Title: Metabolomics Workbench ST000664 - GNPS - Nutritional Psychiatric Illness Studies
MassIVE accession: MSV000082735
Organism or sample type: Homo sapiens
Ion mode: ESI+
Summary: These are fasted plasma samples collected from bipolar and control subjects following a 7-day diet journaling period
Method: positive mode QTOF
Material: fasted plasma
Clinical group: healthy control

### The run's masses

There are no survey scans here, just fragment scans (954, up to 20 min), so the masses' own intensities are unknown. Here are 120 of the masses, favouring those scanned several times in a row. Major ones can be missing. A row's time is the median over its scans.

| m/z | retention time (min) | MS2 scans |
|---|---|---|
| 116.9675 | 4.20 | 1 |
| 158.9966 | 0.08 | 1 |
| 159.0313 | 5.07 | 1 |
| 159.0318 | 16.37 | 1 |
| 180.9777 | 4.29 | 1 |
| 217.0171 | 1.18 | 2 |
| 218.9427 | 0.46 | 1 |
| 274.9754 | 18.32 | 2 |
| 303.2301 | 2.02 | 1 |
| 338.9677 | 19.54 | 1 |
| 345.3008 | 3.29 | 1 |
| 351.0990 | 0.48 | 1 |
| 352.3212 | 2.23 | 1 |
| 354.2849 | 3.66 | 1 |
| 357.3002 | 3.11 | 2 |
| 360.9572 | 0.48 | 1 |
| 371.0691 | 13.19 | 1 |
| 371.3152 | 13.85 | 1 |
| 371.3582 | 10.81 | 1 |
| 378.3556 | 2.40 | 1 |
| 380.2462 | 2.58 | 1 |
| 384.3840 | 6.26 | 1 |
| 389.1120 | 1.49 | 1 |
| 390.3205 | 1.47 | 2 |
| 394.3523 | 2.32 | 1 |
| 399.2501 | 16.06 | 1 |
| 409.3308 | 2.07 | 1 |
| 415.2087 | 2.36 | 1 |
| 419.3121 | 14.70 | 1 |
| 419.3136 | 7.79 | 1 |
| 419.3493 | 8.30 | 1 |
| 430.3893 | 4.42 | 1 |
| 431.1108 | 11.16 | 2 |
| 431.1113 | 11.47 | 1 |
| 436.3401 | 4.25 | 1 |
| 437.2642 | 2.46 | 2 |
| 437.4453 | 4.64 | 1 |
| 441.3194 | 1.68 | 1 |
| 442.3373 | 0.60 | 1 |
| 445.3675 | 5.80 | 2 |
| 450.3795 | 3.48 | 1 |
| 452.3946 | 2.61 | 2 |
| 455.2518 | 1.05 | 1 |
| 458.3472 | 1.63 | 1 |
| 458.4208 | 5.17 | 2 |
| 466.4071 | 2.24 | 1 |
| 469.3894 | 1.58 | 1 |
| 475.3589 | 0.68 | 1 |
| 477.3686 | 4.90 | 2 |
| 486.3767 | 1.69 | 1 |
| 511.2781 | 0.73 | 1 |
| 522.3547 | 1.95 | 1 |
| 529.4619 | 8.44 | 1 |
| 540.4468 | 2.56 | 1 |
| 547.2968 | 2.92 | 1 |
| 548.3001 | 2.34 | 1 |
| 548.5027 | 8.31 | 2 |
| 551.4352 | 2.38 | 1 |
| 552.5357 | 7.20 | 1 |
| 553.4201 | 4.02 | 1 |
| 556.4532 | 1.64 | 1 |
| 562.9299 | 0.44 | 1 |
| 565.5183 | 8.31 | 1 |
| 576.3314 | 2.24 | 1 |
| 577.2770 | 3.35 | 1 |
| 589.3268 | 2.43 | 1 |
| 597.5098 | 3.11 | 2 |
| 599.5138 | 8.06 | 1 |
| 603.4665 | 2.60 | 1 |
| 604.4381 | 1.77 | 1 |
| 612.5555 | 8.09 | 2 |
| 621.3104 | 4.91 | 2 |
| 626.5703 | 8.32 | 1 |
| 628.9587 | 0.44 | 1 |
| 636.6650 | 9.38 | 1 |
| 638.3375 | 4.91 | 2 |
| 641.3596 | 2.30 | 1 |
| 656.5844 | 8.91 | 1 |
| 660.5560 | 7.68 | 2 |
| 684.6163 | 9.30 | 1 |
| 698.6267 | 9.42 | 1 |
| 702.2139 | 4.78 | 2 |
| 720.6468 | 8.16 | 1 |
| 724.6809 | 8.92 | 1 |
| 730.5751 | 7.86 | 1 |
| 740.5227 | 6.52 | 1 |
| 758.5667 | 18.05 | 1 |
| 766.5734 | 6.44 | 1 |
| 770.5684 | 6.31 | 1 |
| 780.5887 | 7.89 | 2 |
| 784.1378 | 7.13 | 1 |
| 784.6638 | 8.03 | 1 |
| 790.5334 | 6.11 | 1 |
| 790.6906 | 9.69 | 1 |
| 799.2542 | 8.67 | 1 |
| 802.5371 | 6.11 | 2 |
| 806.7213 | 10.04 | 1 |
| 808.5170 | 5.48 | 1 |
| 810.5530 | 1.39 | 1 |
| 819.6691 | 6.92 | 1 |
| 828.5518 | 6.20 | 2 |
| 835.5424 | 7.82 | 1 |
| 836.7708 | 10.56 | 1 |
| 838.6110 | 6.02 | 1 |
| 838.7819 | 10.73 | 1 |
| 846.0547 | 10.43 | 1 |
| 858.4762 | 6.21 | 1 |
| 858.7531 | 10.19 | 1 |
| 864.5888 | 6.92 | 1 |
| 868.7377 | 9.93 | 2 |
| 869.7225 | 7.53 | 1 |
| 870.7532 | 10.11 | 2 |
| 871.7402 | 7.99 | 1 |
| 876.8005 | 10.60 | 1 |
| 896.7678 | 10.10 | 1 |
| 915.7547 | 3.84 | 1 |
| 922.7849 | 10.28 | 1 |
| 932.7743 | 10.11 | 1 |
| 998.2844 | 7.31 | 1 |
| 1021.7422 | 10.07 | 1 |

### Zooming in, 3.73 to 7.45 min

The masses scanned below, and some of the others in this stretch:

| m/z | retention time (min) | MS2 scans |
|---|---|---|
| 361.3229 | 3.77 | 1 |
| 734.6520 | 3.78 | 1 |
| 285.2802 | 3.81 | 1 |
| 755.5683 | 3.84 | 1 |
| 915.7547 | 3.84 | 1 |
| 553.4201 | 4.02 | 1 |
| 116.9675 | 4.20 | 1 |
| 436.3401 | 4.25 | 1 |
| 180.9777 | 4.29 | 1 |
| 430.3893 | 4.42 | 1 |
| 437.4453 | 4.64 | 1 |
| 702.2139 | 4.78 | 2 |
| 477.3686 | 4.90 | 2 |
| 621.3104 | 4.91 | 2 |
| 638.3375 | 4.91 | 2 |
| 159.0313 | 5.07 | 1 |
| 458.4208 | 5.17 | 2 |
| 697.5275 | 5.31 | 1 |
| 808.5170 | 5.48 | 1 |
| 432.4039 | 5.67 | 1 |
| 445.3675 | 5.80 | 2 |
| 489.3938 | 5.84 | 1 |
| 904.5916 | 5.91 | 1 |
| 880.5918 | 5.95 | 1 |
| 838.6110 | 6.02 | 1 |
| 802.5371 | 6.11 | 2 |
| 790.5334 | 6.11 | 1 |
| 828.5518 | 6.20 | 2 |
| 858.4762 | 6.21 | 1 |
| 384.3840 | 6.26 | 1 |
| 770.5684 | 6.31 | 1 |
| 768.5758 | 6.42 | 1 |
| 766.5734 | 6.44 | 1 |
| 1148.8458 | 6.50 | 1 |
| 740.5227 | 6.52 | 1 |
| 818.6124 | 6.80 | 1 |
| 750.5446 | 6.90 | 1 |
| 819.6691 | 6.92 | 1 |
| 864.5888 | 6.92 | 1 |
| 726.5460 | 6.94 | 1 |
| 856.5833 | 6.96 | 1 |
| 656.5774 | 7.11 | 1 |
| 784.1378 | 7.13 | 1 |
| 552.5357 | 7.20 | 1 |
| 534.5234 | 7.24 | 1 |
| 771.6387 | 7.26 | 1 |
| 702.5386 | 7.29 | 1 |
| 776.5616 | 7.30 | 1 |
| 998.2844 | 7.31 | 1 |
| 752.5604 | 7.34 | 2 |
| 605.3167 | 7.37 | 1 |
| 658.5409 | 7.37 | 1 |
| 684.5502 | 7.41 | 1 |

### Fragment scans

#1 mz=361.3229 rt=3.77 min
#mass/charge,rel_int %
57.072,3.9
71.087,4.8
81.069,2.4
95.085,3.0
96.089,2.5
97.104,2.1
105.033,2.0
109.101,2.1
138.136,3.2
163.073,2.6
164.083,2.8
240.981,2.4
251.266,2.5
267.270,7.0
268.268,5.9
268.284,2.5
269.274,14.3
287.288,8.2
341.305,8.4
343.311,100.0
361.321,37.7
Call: Tentative formulas, best first: C23H41N2O+, score 0.56; C21H46O2P+, score 0.25. Top candidate: [M+H]+ of C23H40N2O. Assuming C23H41N2O+: assigned ions: 343.311 C23H39N2+, 267.270 C18H35O+.

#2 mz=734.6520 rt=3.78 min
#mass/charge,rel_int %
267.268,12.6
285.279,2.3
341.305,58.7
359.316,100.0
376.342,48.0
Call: A weak lead: MG 18:0, C21H42O4, [2M+NH4]+. This ion alone may not settle the call.
Annotated peaks: 267.268 C18H35O+; 341.305 C21H41O3+; 359.316 C21H43O4+; 376.342 C21H46NO4+

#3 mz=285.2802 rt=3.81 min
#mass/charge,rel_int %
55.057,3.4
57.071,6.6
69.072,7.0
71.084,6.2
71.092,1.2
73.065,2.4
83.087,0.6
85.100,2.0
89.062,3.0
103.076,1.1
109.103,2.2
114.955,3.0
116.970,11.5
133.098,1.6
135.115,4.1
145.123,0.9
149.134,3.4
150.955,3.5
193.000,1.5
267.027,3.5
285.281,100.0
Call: Composition C18H37O2+; not identified further. A better scan would help confirm this.

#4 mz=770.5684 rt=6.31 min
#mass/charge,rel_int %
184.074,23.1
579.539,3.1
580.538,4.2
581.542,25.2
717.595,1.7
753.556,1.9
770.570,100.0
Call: Precursor ion composition C43H81NO8P+; no structure assigned.
Annotated peaks: 184.074 C5H15NO4P+; 770.570 precursor

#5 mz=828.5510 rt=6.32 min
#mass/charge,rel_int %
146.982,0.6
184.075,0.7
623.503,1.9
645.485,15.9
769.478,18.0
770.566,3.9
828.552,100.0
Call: C46H80NNaO8P+; most likely C46H80NO8P as [M+Na]+. No structure assigned. Likely class: Glycerophospholipids.
Annotated peaks: 769.478 C43H71NaO8P+ (loss of C3H9N); 828.552 precursor

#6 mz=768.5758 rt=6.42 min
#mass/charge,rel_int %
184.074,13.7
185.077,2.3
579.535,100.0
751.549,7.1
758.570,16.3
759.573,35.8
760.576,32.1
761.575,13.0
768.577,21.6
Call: Level 3: PG 34:0 | C40H79O10P | [M+NH4]+.
Annotated peaks: 579.535 C37H71O4+; 751.549 C40H80O10P+ (loss of NH3); 768.577 precursor

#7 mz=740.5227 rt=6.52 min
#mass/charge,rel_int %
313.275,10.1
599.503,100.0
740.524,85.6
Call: Composition C41H75NO8P+; not identified further. Likely class: Glycerophospholipids.
Annotated peaks: 313.275 C19H37O3+; 599.503 C39H67O4+; 740.524 precursor

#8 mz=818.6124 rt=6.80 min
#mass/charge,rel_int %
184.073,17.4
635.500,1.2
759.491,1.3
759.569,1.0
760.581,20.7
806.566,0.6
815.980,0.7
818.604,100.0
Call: C48H85NO7P+; most likely C48H84NO7P as [M+H]+. No structure assigned. Likely class: Glycerophospholipids.
Annotated peaks: 184.073 C5H15NO4P+; 635.500 C35H72O7P+; 759.569 C46H80O6P+ (loss of C2H5NO); 760.581 C46H81O6P+•; 818.604 precursor

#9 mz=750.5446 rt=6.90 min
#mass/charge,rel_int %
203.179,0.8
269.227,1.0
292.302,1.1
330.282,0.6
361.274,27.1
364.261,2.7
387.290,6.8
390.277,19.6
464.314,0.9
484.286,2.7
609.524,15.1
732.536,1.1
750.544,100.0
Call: C43H77NO7P+; most likely C43H76NO7P as [M+H]+. No structure assigned. Likely class: Glycerophospholipids.
Annotated peaks: 292.302 C20H38N+; 361.274 C23H37O3+; 364.261 C18H39NO4P+; 387.290 C25H39O3+; 390.277 C20H41NO4P+; 484.286 C25H43NO6P+; 732.536 C43H75NO6P+ (loss of H2O); 750.544 precursor

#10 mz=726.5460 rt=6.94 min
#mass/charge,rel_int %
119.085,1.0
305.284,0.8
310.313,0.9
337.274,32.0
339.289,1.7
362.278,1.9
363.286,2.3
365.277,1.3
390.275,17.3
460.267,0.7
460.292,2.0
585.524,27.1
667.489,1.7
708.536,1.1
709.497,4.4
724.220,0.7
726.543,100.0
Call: Lipid PE O-36:4 (C41H76NO7P, [M+H]+); chains and positions are not fixed.
Annotated peaks: 337.274 C21H37O3+; 339.289 C21H39O3+; 390.275 C20H41NO4P+; 585.524 C39H69O3+; 726.543 precursor

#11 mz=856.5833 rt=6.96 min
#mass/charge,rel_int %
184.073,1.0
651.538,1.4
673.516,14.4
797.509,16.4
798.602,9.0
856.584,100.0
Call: C48H84NNaO8P+; most likely C48H84NO8P as [M+Na]+. No structure assigned. Likely class: Glycerophospholipids.
Annotated peaks: 651.538 C43H71O4+; 797.509 C45H75NaO8P+ (loss of C3H9N); 856.584 precursor

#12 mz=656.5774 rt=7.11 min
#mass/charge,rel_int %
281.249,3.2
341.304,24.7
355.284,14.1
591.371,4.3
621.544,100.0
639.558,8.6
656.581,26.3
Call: Tentative composition C39H78NO6+.
Annotated peaks: 341.304 C21H41O3+; 355.284 C21H39O4+; 621.544 C39H73O5+ (loss of H2O + NH3); 639.558 C39H75O6+ (loss of NH3); 656.581 precursor

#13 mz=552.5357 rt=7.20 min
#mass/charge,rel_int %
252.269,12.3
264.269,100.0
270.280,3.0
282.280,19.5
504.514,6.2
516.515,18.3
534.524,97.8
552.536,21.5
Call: Fragments are those of a ceramide. Mass fits Cer 18:1;O2/17:0, C35H69NO3, as [M+H]+.
Annotated peaks: 252.269 C17H34N+; 264.269 C18H34N+; 282.280 C18H36NO+; 504.514 C34H66NO+ (loss of CH4O2); 516.515 C35H66NO+ (loss of 2 H2O); 534.524 C35H68NO2+ (loss of H2O); 552.536 precursor

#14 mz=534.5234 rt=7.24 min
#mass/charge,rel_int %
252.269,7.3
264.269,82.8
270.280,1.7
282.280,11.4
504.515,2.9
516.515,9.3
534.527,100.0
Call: Appears at about the same time as scan 13, and the two masses fit one molecule, C35H69NO3, as [M+H]+ there and [M+H-H2O]+ here. The ion is then C35H68NO2+.
Annotated peaks: 252.269 C17H34N+; 264.269 C18H34N+; 282.280 C18H36NO+; 516.515 C35H66NO+ (loss of H2O); 534.527 precursor

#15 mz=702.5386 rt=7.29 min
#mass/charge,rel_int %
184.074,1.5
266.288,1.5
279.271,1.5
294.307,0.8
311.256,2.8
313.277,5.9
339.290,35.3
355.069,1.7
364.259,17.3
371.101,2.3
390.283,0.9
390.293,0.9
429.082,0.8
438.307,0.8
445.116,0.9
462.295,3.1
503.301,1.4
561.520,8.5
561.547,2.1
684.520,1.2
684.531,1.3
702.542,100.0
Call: C39H77NO7P+; most likely C39H76NO7P as [M+H]+. No structure assigned. Likely class: Glycerophospholipids.
Annotated peaks: 184.074 C5H15NO4P+; 279.271 C19H35O+; 313.277 C22H35N+•; 339.290 C21H39O3+; 702.542 precursor

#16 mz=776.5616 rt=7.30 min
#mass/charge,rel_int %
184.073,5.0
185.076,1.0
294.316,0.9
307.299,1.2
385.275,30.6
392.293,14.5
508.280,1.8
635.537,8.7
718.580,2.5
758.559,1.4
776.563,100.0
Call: Composition C45H79NO7P+; not identified further. Likely class: Glycerophospholipids.
Annotated peaks: 184.073 C5H15NO4P+; 385.275 C25H37O3+; 392.293 C20H43NO4P+; 508.280 C27H43NO6P+; 776.563 precursor

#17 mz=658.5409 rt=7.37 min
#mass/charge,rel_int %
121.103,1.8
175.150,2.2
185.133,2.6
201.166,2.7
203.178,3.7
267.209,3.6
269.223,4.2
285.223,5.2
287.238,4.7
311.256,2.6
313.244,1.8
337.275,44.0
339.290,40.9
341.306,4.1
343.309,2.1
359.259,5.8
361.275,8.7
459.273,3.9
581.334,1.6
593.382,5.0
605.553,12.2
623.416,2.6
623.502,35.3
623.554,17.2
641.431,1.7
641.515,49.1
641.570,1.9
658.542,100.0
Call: DG 38:6, C41H68O5, [M+NH4]+; diacylglycerol by its class-specific fragments.
Annotated peaks: 185.133 C14H17+; 285.223 C20H29O+; 287.238 C20H31O+; 337.275 C21H37O3+; 339.290 C21H39O3+; 341.306 C21H41O3+; 359.259 C23H35O3+; 361.275 C23H37O3+; 623.502 C41H67O4+ (loss of H2O + NH3); 641.515 C41H69O5+ (loss of NH3); 658.542 precursor

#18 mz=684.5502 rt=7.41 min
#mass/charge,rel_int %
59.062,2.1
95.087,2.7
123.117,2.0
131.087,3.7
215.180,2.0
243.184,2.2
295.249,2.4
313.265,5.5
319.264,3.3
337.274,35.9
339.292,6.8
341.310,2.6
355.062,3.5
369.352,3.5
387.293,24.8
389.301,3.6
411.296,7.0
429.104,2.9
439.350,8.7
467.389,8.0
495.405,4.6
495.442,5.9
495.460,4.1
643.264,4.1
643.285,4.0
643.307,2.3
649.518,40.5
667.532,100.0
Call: C43H74NO5+; most likely C43H70O5 as [M+NH4]+. No structure assigned. Likely class: Glycerolipids.
Annotated peaks: 337.274 C21H37O3+; 339.292 C21H39O3+; 387.293 C25H39O3+; 467.389 C32H51O2+; 495.405 C30H55O5+; 495.442 C31H59O4+; 495.460 C35H59O+; 649.518 C43H69O4+ (loss of H2O + NH3); 667.532 C43H71O5+ (loss of NH3)

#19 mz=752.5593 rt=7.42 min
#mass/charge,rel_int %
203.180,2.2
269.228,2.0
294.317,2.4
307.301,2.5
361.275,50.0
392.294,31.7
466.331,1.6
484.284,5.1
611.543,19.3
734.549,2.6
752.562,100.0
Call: Lipid PE O-38:5 (C43H78NO7P, [M+H]+); chains and positions are not fixed.
Annotated peaks: 203.180 C15H23+; 294.317 C20H40N+; 307.301 C21H39O+; 361.275 C23H37O3+; 484.284 C25H43NO6P+; 611.543 C41H71O3+; 734.549 C43H77NO6P+ (loss of H2O); 752.562 precursor

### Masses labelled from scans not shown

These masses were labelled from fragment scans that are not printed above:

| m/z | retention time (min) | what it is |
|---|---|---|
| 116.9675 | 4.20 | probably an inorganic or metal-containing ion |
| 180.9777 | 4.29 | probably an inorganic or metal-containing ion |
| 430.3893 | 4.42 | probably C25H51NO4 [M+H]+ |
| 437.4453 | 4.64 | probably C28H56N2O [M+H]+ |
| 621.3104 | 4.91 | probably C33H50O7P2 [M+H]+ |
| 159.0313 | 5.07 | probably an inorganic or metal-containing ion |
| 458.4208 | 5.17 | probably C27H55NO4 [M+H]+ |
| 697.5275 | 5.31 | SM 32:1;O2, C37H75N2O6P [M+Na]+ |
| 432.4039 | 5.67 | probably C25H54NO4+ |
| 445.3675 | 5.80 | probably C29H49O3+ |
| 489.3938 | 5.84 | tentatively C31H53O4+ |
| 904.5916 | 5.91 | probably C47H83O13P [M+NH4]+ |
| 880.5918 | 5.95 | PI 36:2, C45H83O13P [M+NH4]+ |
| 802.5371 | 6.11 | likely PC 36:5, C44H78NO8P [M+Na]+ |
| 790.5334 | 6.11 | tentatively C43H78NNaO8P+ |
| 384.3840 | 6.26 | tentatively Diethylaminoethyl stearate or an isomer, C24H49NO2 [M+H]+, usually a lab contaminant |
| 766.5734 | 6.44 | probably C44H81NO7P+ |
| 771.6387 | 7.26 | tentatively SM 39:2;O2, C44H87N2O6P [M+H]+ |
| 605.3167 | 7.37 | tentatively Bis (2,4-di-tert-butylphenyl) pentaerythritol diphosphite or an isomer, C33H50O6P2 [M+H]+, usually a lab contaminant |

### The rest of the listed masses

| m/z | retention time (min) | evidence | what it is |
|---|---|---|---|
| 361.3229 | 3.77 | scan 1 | unassigned |
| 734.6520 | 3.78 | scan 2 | tentatively MG 18:0, C21H42O4 [2M+NH4]+ |
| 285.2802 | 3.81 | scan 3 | probably C18H37O2+ |
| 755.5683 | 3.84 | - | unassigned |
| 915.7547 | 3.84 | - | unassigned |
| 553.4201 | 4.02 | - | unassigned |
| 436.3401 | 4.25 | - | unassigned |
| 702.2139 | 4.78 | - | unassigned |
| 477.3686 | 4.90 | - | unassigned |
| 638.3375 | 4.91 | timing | probably [M+NH4]+ of the molecule that gives 621.3104 (C33H50O7P2) |
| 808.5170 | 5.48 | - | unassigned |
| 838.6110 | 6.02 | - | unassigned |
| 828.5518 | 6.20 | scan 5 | probably C46H80NO8P [M+Na]+ |
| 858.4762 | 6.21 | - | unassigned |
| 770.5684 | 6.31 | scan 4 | C43H81NO8P+ |
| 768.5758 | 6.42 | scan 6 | PG 34:0 or its isomer BMP, C40H79O10P [M+NH4]+ |
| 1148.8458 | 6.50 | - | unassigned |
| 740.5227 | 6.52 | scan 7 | C41H75NO8P+ |
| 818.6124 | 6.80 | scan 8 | probably C48H84NO7P [M+H]+ |
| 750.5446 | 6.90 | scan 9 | probably C43H76NO7P [M+H]+ |
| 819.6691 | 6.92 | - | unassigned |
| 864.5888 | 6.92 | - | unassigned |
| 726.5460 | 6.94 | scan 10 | PE O-36:4, C41H76NO7P [M+H]+ |
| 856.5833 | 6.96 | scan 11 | probably C48H84NO8P [M+Na]+ |
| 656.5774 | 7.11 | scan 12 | tentatively C39H78NO6+ |
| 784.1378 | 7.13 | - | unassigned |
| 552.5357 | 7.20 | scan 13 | Cer 18:1;O2/17:0, C35H69NO3 [M+H]+ |
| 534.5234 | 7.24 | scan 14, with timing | probably [M+H-H2O]+ of the molecule that gives 552.5357 (Cer 18:1;O2/17:0) |
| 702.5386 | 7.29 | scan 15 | probably C39H76NO7P [M+H]+ |
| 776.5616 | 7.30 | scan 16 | C45H79NO7P+ |
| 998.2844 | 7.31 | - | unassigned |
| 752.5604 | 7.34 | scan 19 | PE O-38:5, C43H78NO7P [M+H]+ |
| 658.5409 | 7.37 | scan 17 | DG 38:6, C41H68O5 [M+NH4]+ |
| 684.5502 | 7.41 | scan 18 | probably C43H70O5 [M+NH4]+ |

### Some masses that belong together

- At 4.91 min, 2 masses probably come from one molecule, C33H50O7P2: 621.3104 [M+H]+ and 638.3375 [M+NH4]+.
- At 7.20 min, 2 masses probably come from one molecule, Cer 18:1;O2/17:0 (C35H69NO3): 552.5357 [M+H]+ and 534.5234 [M+H-H2O]+.